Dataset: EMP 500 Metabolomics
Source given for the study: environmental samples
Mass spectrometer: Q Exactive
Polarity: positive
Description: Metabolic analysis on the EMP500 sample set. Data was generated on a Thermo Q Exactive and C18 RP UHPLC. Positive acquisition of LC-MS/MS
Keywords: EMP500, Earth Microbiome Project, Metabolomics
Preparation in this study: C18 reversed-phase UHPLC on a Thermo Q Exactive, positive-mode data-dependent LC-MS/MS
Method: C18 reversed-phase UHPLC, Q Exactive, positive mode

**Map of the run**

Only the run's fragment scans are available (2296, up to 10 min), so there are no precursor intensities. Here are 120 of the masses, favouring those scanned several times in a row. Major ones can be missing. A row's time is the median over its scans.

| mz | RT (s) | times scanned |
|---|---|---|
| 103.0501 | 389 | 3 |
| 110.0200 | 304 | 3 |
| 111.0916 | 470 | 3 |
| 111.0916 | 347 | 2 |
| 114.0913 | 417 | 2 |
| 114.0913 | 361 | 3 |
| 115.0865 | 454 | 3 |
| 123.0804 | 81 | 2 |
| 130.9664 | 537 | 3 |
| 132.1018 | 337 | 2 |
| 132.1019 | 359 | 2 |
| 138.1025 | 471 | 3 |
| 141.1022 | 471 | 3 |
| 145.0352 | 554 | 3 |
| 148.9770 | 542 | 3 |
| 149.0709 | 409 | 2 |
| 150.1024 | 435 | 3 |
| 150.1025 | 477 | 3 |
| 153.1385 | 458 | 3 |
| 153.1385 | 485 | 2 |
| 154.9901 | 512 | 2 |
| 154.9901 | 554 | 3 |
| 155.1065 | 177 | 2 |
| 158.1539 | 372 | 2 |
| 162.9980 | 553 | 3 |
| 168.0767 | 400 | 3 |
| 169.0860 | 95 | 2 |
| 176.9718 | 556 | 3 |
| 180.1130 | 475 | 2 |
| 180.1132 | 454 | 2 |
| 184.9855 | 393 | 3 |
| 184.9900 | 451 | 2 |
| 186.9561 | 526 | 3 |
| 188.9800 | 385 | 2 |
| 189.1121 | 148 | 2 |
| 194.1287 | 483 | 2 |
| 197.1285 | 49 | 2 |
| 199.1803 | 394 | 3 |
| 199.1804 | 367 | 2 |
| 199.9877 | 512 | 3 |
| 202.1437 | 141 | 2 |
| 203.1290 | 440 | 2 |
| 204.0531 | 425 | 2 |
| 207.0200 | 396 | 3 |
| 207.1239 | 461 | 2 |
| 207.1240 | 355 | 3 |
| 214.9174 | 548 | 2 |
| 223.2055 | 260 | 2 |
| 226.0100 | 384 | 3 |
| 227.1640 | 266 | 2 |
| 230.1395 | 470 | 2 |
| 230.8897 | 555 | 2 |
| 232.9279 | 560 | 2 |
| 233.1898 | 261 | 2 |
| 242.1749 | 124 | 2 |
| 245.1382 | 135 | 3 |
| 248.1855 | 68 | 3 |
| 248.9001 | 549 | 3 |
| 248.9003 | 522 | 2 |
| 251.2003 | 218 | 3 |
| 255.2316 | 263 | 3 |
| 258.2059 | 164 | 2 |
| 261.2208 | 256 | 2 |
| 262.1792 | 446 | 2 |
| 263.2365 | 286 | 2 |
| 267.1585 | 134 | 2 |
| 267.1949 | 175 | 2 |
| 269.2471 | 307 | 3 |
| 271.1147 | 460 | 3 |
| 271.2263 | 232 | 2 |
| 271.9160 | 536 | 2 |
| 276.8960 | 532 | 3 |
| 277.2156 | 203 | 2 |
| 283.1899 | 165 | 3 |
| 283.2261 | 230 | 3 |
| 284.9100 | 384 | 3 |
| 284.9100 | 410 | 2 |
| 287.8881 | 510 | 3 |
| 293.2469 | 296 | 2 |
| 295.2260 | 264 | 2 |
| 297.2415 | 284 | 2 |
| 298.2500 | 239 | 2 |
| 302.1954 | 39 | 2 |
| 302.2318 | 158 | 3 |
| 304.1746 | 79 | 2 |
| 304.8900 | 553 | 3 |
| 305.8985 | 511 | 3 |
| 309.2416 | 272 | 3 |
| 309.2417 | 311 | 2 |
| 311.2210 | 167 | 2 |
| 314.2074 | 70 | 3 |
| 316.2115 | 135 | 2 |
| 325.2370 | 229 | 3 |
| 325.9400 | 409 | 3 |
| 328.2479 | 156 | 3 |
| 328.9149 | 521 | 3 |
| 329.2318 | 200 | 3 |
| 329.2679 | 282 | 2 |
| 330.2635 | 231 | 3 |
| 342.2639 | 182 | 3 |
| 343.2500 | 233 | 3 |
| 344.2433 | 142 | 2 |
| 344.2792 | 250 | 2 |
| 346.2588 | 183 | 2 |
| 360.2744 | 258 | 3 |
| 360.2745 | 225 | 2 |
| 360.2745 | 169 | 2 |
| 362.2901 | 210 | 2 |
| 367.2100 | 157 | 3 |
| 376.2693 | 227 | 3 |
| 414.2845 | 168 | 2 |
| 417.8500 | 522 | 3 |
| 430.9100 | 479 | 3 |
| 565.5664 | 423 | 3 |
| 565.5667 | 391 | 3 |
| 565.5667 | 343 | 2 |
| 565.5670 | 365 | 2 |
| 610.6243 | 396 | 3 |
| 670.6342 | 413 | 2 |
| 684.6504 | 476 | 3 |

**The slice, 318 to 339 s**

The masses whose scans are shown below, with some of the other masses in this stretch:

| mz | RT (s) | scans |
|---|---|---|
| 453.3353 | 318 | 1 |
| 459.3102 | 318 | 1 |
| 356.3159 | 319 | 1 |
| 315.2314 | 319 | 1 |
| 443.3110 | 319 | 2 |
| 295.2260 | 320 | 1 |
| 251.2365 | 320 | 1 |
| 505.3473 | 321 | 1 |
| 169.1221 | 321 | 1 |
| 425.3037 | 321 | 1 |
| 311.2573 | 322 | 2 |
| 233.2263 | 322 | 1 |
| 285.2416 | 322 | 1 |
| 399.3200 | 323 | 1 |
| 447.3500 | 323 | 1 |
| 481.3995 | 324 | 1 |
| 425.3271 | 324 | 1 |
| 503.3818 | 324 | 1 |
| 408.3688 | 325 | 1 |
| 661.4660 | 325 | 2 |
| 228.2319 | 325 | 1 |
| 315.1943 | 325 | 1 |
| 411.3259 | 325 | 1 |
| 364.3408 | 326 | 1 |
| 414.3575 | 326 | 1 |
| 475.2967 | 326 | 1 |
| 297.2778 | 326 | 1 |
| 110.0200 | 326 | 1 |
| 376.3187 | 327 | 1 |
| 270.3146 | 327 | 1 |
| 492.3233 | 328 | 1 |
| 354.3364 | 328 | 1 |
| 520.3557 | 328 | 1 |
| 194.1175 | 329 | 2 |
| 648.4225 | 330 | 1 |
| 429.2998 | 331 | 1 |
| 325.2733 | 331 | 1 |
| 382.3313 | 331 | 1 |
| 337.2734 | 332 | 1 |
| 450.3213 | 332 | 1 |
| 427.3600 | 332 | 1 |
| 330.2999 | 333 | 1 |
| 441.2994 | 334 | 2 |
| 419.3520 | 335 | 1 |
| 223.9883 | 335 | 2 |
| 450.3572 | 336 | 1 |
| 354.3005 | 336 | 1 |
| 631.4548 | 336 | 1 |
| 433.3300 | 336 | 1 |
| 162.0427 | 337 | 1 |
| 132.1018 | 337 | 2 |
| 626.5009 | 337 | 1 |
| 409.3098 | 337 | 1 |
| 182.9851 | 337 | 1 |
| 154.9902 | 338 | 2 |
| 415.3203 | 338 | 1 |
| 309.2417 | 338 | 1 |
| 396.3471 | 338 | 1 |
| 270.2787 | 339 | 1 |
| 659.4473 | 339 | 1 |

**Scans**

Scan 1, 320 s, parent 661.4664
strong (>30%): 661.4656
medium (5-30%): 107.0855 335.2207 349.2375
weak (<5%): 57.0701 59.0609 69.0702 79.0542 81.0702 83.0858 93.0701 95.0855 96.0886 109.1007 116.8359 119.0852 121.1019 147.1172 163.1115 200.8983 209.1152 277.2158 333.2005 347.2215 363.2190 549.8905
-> Small ions: 147.1172 C11H15+, 119.0852 C9H11+, 109.1007 C8H13+, 107.0855 C8H11+, 95.0855 C7H11+, 93.0701 C7H9+, 83.0858 C6H11+, 81.0702 C6H9+, 79.0542 C6H7+, 69.0702 C5H9+, 59.0609 C2H7N2+, 57.0701 C4H9+. No confident formula. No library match.

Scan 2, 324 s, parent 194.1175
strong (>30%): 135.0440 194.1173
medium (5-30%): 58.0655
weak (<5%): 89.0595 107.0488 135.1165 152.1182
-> C11H16NO2+; most likely C11H16NO2 as [M]+. No structure assigned. Estimated probability 0.87.
Peak assignments: 58.0655 C3H8N+; 107.0488 C7H7O+ loss of C4H9NO; 135.0440 C8H7O2+ loss of C3H9N; 194.1173 C11H16NO2+ (precursor)
Ranked candidates for C11H16NO2 [M]+: (4-carboxyphenyl)methyl-trimethylazanium, C[N+](C)(C)Cc1ccc(C(=O)O)cc1 57%; (3-carboxyphenyl)methyl-trimethylazanium, C[N+](C)(C)Cc1cccc(C(=O)O)c1 6%; not listed 37%

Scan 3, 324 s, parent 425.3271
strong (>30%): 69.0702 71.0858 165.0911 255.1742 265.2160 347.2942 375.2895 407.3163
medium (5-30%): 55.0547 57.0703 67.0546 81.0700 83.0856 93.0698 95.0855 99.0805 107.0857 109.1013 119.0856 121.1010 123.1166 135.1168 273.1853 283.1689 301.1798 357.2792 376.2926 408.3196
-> Tentative composition C25H45O5+. A better scan would help confirm this. Estimated probability 0.82.
Peak assignments: 55.0547 C4H7+; 57.0703 C4H9+; 67.0546 C5H7+; 69.0702 C5H9+; 71.0858 C5H11+; 81.0700 C6H9+; 83.0856 C6H11+; 93.0698 C7H9+; 95.0855 C7H11+; 99.0805 C6H11O+; 107.0857 C8H11+; 109.1013 C8H13+; 119.0856 C9H11+; 123.1166 C9H15+; 135.1168 C10H15+; 165.0911 C10H13O2+; 265.2160 C17H29O2+; 347.2942 C23H39O2+ loss of C2H6O3; 357.2792 C24H37O2+; 375.2895 C24H39O3+; 407.3163 C25H43O4+ loss of H2O

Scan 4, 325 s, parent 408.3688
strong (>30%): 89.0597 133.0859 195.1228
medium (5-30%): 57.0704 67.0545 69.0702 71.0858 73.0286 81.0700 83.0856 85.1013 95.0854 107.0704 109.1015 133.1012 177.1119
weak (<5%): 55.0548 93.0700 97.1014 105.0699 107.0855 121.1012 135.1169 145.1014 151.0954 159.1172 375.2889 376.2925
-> Tentatively 2-[2-[2-(2-tetradecoxyethoxy)ethoxy]ethoxy]ethanol, CCCCCCCCCCCCCCOCCOCCOCCOCCO or a related isomer (C22H46O5, [M+NH4]+). Estimated probability 0.57.
Peak assignments: 57.0704 C4H9+; 67.0545 C5H7+; 69.0702 C5H9+; 71.0858 C5H11+; 73.0286 C3H5O2+; 81.0700 C6H9+; 83.0856 C6H11+; 85.1013 C6H13+; 95.0854 C7H11+; 97.1014 C7H13+; 107.0704 C4H11O3+; 107.0855 C8H11+; 109.1015 C8H13+; 133.1012 C10H13+; 135.1169 C10H15+; 195.1228 C8H19O5+

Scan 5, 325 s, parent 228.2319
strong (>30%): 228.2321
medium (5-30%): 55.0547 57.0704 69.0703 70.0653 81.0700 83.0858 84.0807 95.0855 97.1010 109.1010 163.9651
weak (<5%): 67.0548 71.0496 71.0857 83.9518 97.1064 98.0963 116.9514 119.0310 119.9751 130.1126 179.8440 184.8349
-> C14H30NO+; most likely C14H29NO as [M+H]+. No structure assigned. Estimated probability 0.86.
Peak assignments: 55.0547 C4H7+; 57.0704 C4H9+; 67.0548 C5H7+; 69.0703 C5H9+; 70.0653 C4H8N+; 71.0496 C4H7O+; 71.0857 C5H11+; 81.0700 C6H9+; 83.0858 C6H11+; 84.0807 C5H10N+; 95.0855 C7H11+; 97.1010 C7H13+; 98.0963 C6H12N+; 109.1010 C8H13+; 228.2321 C14H30NO+ (precursor)

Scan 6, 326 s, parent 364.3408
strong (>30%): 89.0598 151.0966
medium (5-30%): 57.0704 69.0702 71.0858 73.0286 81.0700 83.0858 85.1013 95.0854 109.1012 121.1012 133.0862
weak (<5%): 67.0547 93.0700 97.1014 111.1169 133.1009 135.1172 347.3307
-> C20H46NO4+; most likely C20H42O4 as [M+NH4]+. No structure assigned. Estimated probability 0.74.
Peak assignments: 57.0704 C4H9+; 67.0547 C5H7+; 69.0702 C5H9+; 71.0858 C5H11+; 73.0286 C3H5O2+; 81.0700 C6H9+; 83.0858 C6H11+; 85.1013 C6H13+; 95.0854 C7H11+; 97.1014 C7H13+; 109.1012 C8H13+; 151.0966 C6H15O4+
Ranked candidates for C20H42O4 [M+NH4]+: 2-[2-(2-tetradecoxyethoxy)ethoxy]ethanol, CCCCCCCCCCCCCCOCCOCCOCCO 51%; 2-[2-(2-tetradecan-2-yloxyethoxy)ethoxy]ethanol, CCCCCCCCCCCCC(C)OCCOCCOCCO 5%; not listed 44%

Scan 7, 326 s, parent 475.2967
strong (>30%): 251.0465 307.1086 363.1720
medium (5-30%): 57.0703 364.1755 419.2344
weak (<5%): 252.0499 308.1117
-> C28H44O4P+; most likely C28H43O4P as [M+H]+. No structure assigned. Estimated probability 0.90. Likely class: Organic phosphoric acids and derivatives.
Peak assignments: 57.0703 C4H9+; 251.0465 C12H12O4P+; 307.1086 C16H20O4P+; 363.1720 C20H28O4P+; 419.2344 C24H36O4P+ loss of C4H8

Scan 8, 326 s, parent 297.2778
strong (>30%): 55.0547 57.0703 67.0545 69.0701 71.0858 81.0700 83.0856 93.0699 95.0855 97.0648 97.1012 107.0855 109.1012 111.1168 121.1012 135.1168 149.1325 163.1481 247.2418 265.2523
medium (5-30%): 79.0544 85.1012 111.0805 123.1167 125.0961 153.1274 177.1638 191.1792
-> Tentatively the lipid FA 18:1 methyl ester (C19H36O2, [M+H]+). Estimated probability 0.65.
Peak assignments: 55.0547 C4H7+; 57.0703 C4H9+; 67.0545 C5H7+; 69.0701 C5H9+; 71.0858 C5H11+; 79.0544 C6H7+; 81.0700 C6H9+; 83.0856 C6H11+; 85.1012 C6H13+; 93.0699 C7H9+; 95.0855 C7H11+; 97.0648 C6H9O+; 97.1012 C7H13+; 107.0855 C8H11+; 109.1012 C8H13+; 111.0805 C7H11O+; 111.1168 C8H15+; 123.1167 C9H15+; 125.0961 C8H13O+; 135.1168 C10H15+; 149.1325 C11H17+; 153.1274 C10H17O+; 163.1481 C12H19+; 247.2418 C18H31+; 265.2523 C18H33O+ loss of CH4O

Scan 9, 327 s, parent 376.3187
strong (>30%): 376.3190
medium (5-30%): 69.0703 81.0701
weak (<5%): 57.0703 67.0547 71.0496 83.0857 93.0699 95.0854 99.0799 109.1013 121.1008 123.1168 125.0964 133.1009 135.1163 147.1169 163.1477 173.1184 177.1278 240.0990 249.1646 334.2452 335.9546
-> Small ions: 163.1477 C12H19+, 147.1169 C11H15+, 135.1163 C10H15+, 133.1009 C10H13+, 125.0964 C8H13O+, 123.1168 C9H15+, 109.1013 C8H13+, 95.0854 C7H11+, 93.0699 C7H9+, 83.0857 C6H11+, 81.0701 C6H9+, 71.0496 C4H7O+, 69.0703 C5H9+, 67.0547 C5H7+, 57.0703 C4H9+. No confident formula. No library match.

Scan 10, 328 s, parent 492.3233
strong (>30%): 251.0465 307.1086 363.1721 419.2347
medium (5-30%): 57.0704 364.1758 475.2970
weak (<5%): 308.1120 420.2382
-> Appears at about the same time as scan 7, and the two masses fit one molecule, C28H43O4P, as [M+H]+ there and [M+NH4]+ here. Tentatively bis(2,4-ditert-butylphenyl) hydrogen phosphate, CC(C)(C)c1ccc(OP(=O)(O)Oc2ccc(C(C)(C)C)cc2C(C)(C)C)c(C(C)(C)C)c1 (C28H43O4P, [M+NH4]+). Estimated probability 0.64.
Peak assignments: 57.0704 C4H9+; 251.0465 C12H12O4P+; 307.1086 C16H20O4P+; 363.1721 C20H28O4P+; 419.2347 C24H36O4P+ loss of C4H11N; 475.2970 C28H44O4P+ loss of NH3
Ranked candidates for C28H43O4P [M+NH4]+: bis(2,4-ditert-butylphenyl) hydrogen phosphate, CC(C)(C)c1ccc(OP(=O)(O)Oc2ccc(C(C)(C)C)cc2C(C)(C)C)c(C(C)(C)C)c1 64%; bis(2,6-ditert-butylphenyl) hydrogen phosphate, CC(C)(C)c1cccc(C(C)(C)C)c1OP(=O)(O)Oc1c(C(C)(C)C)cccc1C(C)(C)C 4%; bis(3,5-ditert-butylphenyl) hydrogen phosphate, CC(C)(C)c1cc(OP(=O)(O)Oc2cc(C(C)(C)C)cc(C(C)(C)C)c2)cc(C(C)(C)C)c1 3%; not listed 29%

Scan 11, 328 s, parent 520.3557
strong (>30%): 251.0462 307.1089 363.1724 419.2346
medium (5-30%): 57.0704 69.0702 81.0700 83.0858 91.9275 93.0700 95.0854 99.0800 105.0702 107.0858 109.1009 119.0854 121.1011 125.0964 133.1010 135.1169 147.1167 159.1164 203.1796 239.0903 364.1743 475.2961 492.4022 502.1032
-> Tentatively bis(2,4-ditert-butylphenyl) ethyl phosphate, CCOP(=O)(Oc1ccc(C(C)(C)C)cc1C(C)(C)C)Oc1ccc(C(C)(C)C)cc1C(C)(C)C (C30H47O4P, [M+NH4]+). A better scan would help confirm this. Estimated probability 0.58.
Peak assignments: 57.0704 C4H9+; 69.0702 C5H9+; 81.0700 C6H9+; 83.0858 C6H11+; 93.0700 C7H9+; 95.0854 C7H11+; 99.0800 C6H11O+; 105.0702 C8H9+; 107.0858 C8H11+; 109.1009 C8H13+; 119.0854 C9H11+; 125.0964 C8H13O+; 133.1010 C10H13+; 135.1169 C10H15+; 147.1167 C11H15+; 159.1164 C12H15+; 203.1796 C15H23+; 251.0462 C12H12O4P+; 307.1089 C16H20O4P+; 363.1724 C20H28O4P+; 419.2346 C24H36O4P+; 475.2961 C28H44O4P+ loss of C2H7N
Ranked candidates for C30H47O4P [M+NH4]+: bis(2,4-ditert-butylphenyl) ethyl phosphate, CCOP(=O)(Oc1ccc(C(C)(C)C)cc1C(C)(C)C)Oc1ccc(C(C)(C)C)cc1C(C)(C)C 58%; not listed 42%

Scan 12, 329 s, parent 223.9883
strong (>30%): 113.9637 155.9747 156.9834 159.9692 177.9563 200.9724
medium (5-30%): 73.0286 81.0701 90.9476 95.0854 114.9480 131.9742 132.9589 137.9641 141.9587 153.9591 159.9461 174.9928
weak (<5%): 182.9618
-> Likely inorganic or metal-containing ion. Estimated probability 0.80.

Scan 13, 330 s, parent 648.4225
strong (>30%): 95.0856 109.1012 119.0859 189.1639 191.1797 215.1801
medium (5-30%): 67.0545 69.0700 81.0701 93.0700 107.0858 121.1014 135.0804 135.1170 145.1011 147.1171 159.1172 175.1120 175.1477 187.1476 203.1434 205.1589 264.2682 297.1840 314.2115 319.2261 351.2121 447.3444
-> Formula candidates: C33H63NO9P+ 0.50; C35H58N3O8+ 0.13. The first would be C33H62NO9P as [M+H]+. If C33H63NO9P+: assigned product ions: 351.2121 C27H27+, 319.2261 C20H31O3+, 314.2115 C20H28NO2+, 264.2682 C18H34N+, 215.1801 C16H23+, 205.1589 C14H21O+, 203.1434 C14H19O+, 191.1797 C14H23+, 189.1639 C14H21+, 187.1476 C14H19+, 175.1477 C13H19+, 175.1120 C12H15O+, 159.1172 C12H15+, 147.1171 C11H15+, 145.1011 C11H13+, 135.1170 C10H15+, 135.0804 C9H11O+, 119.0859 C9H11+, 109.1012 C8H13+, 107.0858 C8H11+, 95.0856 C7H11+, 93.0700 C7H9+, 81.0701 C6H9+, 69.0700 C5H9+, 67.0545 C5H7+. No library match.

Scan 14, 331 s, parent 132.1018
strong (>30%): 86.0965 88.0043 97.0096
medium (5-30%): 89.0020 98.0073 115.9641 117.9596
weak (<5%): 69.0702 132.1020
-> C6H14NO2+; most likely C6H13NO2 as [M+H]+. No structure assigned. Some main peaks are unassigned, so the spectrum may be mixed.

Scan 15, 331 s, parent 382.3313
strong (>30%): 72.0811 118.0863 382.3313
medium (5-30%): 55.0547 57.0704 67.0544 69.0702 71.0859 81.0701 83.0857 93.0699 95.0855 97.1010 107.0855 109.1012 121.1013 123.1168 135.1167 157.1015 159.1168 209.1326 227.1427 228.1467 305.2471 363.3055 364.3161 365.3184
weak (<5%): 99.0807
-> Tentatively the lipid FA 18:1 amide of valine (C23H43NO3, [M+H]+). Estimated probability 0.55.
Peak assignments: 55.0547 C4H7+; 57.0704 C4H9+; 67.0544 C5H7+; 69.0702 C5H9+; 71.0859 C5H11+; 72.0811 C4H10N+; 81.0701 C6H9+; 83.0857 C6H11+; 93.0699 C7H9+; 95.0855 C7H11+; 97.1010 C7H13+; 99.0807 C6H11O+; 107.0855 C8H11+; 109.1012 C8H13+; 118.0863 C5H12NO2+; 123.1168 C9H15+; 135.1167 C10H15+; 157.1015 C12H13+; 159.1168 C12H15+; 305.2471 C20H33O2+; 382.3313 C23H44NO3+ (precursor)

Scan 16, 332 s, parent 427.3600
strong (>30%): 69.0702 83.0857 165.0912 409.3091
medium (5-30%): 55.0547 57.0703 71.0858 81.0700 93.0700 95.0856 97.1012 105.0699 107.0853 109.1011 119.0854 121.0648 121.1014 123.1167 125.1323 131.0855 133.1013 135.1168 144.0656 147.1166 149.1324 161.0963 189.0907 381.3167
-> Small ions: 149.1324 C11H17+, 147.1166 C11H15+, 144.0656 C6H10NO3+, 135.1168 C10H15+, 133.1013 C10H13+, 131.0855 C10H11+, 125.1323 C9H17+, 123.1167 C9H15+, 121.0648 C8H9O+, 119.0854 C9H11+, 109.1011 C8H13+, 107.0853 C8H11+, 105.0699 C8H9+, 97.1012 C7H13+, 95.0856 C7H11+, 93.0700 C7H9+, 83.0857 C6H11+, 81.0700 C6H9+, 71.0858 C5H11+, 69.0702 C5H9+, 57.0703 C4H9+, 55.0547 C4H7+. No confident formula. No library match.

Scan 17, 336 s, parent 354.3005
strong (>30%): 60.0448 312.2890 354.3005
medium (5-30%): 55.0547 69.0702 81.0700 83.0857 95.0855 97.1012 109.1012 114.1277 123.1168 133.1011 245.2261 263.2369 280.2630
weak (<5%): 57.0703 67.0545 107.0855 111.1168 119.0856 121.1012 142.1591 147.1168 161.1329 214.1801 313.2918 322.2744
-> Ion formula C21H40NO3+; adduct and structure open. Estimated probability 1.00.
Peak assignments: 55.0547 C4H7+; 57.0703 C4H9+; 60.0448 C2H6NO+; 67.0545 C5H7+; 69.0702 C5H9+; 81.0700 C6H9+; 83.0857 C6H11+; 95.0855 C7H11+; 97.1012 C7H13+; 107.0855 C8H11+; 109.1012 C8H13+; 111.1168 C8H15+; 114.1277 C7H16N+; 119.0856 C9H11+; 123.1168 C9H15+; 133.1011 C10H13+; 142.1591 C9H20N+; 147.1168 C11H15+; 161.1329 C12H17+; 214.1801 C12H24NO2+; 245.2261 C18H29+; 263.2369 C18H31O+ loss of C3H9NO2; 280.2630 C18H34NO+ loss of C3H6O2; 312.2890 C19H38NO2+ loss of C2H2O; 322.2744 C20H36NO2+ loss of CH4O; 354.3005 C21H40NO3+ (precursor)

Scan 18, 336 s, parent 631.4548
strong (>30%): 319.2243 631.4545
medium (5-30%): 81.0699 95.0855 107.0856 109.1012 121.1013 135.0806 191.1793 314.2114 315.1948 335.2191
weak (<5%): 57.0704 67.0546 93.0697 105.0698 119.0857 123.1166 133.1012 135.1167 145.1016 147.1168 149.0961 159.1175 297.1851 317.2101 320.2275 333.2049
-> C36H64NaO7+; most likely C36H64O7 as [M+Na]+. No structure assigned. Estimated probability 0.89.
Peak assignments: 57.0704 C4H9+; 67.0546 C5H7+; 81.0699 C6H9+; 93.0697 C7H9+; 95.0855 C7H11+; 105.0698 C8H9+; 107.0856 C8H11+; 109.1012 C8H13+; 119.0857 C9H11+; 123.1166 C9H15+; 133.1012 C10H13+; 135.0806 C9H11O+; 135.1167 C10H15+; 145.1016 C11H13+; 147.1168 C11H15+; 149.0961 C10H13O+; 159.1175 C12H15+; 191.1793 C14H23+; 297.1851 C20H25O2+; 315.1948 C20H27O3+; 319.2243 C18H32NaO3+; 335.2191 C18H32NaO4+; 631.4545 C36H64NaO7+ (precursor)

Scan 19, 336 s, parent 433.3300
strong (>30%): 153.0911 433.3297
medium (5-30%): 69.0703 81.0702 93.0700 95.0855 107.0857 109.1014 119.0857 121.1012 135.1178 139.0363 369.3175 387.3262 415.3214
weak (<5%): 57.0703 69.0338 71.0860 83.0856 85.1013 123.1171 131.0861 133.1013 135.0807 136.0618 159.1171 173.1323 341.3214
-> Ion formula C27H45O4+; adduct and structure open. Estimated probability 0.94.
Peak assignments: 57.0703 C4H9+; 69.0338 C4H5O+; 69.0703 C5H9+; 71.0860 C5H11+; 81.0702 C6H9+; 83.0856 C6H11+; 85.1013 C6H13+; 93.0700 C7H9+; 95.0855 C7H11+; 107.0857 C8H11+; 109.1014 C8H13+; 119.0857 C9H11+; 123.1171 C9H15+; 131.0861 C10H11+; 133.1013 C10H13+; 135.0807 C9H11O+; 135.1178 C10H15+; 153.0911 C9H13O2+; 159.1171 C12H15+; 173.1323 C13H17+; 341.3214 C25H41+ loss of C2H4O4; 387.3262 C26H43O2+ loss of CH2O2; 415.3214 C27H43O3+ loss of H2O; 433.3297 C27H45O4+ (precursor)

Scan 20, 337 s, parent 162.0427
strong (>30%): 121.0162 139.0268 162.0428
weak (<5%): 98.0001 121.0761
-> Likely calcium adduct ion: CaC2H10N4O2+. Estimated probability 0.67.

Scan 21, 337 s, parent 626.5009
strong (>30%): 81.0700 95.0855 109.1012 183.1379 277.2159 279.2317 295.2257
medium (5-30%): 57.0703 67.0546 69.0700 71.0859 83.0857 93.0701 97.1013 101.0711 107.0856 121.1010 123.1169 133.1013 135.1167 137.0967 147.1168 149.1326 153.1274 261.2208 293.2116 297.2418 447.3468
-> Elutes with scan 18, and the two masses fit one molecule, C36H64O7, as [M+Na]+ there and [M+NH4]+ here. So this ion is probably C36H68NO7+.
Peak assignments: 57.0703 C4H9+; 67.0546 C5H7+; 69.0700 C5H9+; 71.0859 C5H11+; 81.0700 C6H9+; 83.0857 C6H11+; 93.0701 C7H9+; 95.0855 C7H11+; 97.1013 C7H13+; 107.0856 C8H11+; 109.1012 C8H13+; 123.1169 C9H15+; 133.1013 C10H13+; 135.1167 C10H15+; 137.0967 C9H13O+; 147.1168 C11H15+; 149.1326 C11H17+; 153.1274 C10H17O+; 183.1379 C11H19O2+; 261.2208 C18H29O+; 277.2159 C18H29O2+; 279.2317 C18H31O2+; 293.2116 C18H29O3+; 295.2257 C18H31O3+; 297.2418 C18H33O3+

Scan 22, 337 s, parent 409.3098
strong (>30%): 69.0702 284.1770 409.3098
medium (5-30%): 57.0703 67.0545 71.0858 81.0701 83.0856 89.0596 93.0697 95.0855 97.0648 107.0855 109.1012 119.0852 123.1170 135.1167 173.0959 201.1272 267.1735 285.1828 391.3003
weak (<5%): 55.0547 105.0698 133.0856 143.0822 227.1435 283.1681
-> Tentative composition C28H41O2+. Estimated probability 0.89.
Peak assignments: 55.0547 C4H7+; 57.0703 C4H9+; 67.0545 C5H7+; 69.0702 C5H9+; 71.0858 C5H11+; 81.0701 C6H9+; 83.0856 C6H11+; 93.0697 C7H9+; 95.0855 C7H11+; 97.0648 C6H9O+; 105.0698 C8H9+; 107.0855 C8H11+; 109.1012 C8H13+; 119.0852 C9H11+; 123.1170 C9H15+; 135.1167 C10H15+; 173.0959 C12H13O+; 201.1272 C14H17O+; 227.1435 C16H19O+; 267.1735 C19H23O+; 283.1681 C19H23O2+; 284.1770 C19H24O2+•; 391.3003 C28H39O+ loss of H2O; 409.3098 C28H41O2+ (precursor)

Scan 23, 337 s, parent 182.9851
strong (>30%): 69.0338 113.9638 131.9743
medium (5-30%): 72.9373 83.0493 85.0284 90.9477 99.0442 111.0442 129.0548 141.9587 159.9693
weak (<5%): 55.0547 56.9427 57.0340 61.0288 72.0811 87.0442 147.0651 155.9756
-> Likely inorganic or metal-containing ion. Estimated probability 0.80.

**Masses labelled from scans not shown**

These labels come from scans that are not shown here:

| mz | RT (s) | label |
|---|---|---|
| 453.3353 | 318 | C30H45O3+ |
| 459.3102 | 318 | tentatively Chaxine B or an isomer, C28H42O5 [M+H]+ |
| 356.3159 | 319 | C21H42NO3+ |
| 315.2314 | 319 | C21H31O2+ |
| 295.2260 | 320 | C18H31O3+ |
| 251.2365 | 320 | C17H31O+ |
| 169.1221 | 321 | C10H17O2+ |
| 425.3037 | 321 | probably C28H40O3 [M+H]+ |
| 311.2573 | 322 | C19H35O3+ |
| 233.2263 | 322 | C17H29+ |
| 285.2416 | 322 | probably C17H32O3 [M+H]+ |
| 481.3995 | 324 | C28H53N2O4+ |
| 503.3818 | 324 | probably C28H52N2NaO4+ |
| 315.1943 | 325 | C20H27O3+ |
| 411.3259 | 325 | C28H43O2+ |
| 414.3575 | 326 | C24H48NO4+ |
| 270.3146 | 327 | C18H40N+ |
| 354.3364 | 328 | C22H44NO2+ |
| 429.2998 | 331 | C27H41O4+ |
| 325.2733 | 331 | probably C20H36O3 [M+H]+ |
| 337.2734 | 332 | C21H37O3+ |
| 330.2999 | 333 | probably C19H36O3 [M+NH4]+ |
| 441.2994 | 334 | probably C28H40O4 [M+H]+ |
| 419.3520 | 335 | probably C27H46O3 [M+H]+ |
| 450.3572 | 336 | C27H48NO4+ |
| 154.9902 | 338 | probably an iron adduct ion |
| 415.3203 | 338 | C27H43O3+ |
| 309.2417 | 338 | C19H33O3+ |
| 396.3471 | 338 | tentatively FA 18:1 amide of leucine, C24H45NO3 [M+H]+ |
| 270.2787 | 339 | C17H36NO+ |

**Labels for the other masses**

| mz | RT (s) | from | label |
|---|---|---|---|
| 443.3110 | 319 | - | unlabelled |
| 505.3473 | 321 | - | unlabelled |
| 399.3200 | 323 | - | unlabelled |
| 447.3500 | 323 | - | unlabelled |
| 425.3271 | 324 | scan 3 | tentatively C25H45O5+ |
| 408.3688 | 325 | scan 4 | tentatively 2-[2-[2-(2-tetradecoxyethoxy)ethoxy]ethoxy]ethanol or an isomer, C22H46O5 [M+NH4]+, usually a lab contaminant |
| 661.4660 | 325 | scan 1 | unlabelled |
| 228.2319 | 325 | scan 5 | probably C14H29NO [M+H]+ |
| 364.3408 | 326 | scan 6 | probably C20H42O4 [M+NH4]+ |
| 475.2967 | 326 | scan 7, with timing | probably [M+H]+ of the molecule that gives 492.3233 (C28H43O4P), usually a lab contaminant |
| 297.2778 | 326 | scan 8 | tentatively FA 18:1 methyl ester, C19H36O2 [M+H]+ |
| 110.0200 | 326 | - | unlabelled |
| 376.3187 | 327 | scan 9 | unlabelled |
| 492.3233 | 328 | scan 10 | tentatively bis(2,4-ditert-butylphenyl) hydrogen phosphate, C28H43O4P [M+NH4]+, usually a lab contaminant |
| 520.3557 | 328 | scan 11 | tentatively bis(2,4-ditert-butylphenyl) ethyl phosphate, C30H47O4P [M+NH4]+, usually a lab contaminant |
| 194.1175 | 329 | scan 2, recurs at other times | probably C11H16NO2 [M]+ (perhaps background, or a peak's tail) |
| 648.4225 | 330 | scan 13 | unlabelled |
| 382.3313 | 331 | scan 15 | tentatively FA 18:1 amide of valine, C23H43NO3 [M+H]+ |
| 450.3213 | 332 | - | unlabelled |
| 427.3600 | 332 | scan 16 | unlabelled |
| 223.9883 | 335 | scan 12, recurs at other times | probably an inorganic or metal-containing ion (perhaps background, or a peak's tail) |
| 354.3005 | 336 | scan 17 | C21H40NO3+ |
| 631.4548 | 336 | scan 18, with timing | probably [M+Na]+ of the molecule that gives 626.5009 (C36H64O7) |
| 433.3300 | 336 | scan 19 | C27H45O4+ |
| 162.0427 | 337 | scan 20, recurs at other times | probably a calcium adduct ion (perhaps background, or a peak's tail) |
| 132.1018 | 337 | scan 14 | probably C6H13NO2 [M+H]+ (the spectrum may be mixed) |
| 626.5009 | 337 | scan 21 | probably C36H64O7 [M+NH4]+ |
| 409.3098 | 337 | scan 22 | tentatively C28H41O2+ |
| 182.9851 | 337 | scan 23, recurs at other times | probably an inorganic or metal-containing ion (perhaps background, or a peak's tail) |
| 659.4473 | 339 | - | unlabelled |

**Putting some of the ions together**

- At 328 s, 2 masses probably come from one molecule, tentatively bis(2,4-ditert-butylphenyl) hydrogen phosphate (C28H43O4P), usually a lab contaminant: 492.3233 [M+NH4]+ and 475.2967 [M+H]+.
- At 337 s, 2 masses probably come from one molecule, C36H64O7: 626.5009 [M+NH4]+ and 631.4548 [M+Na]+.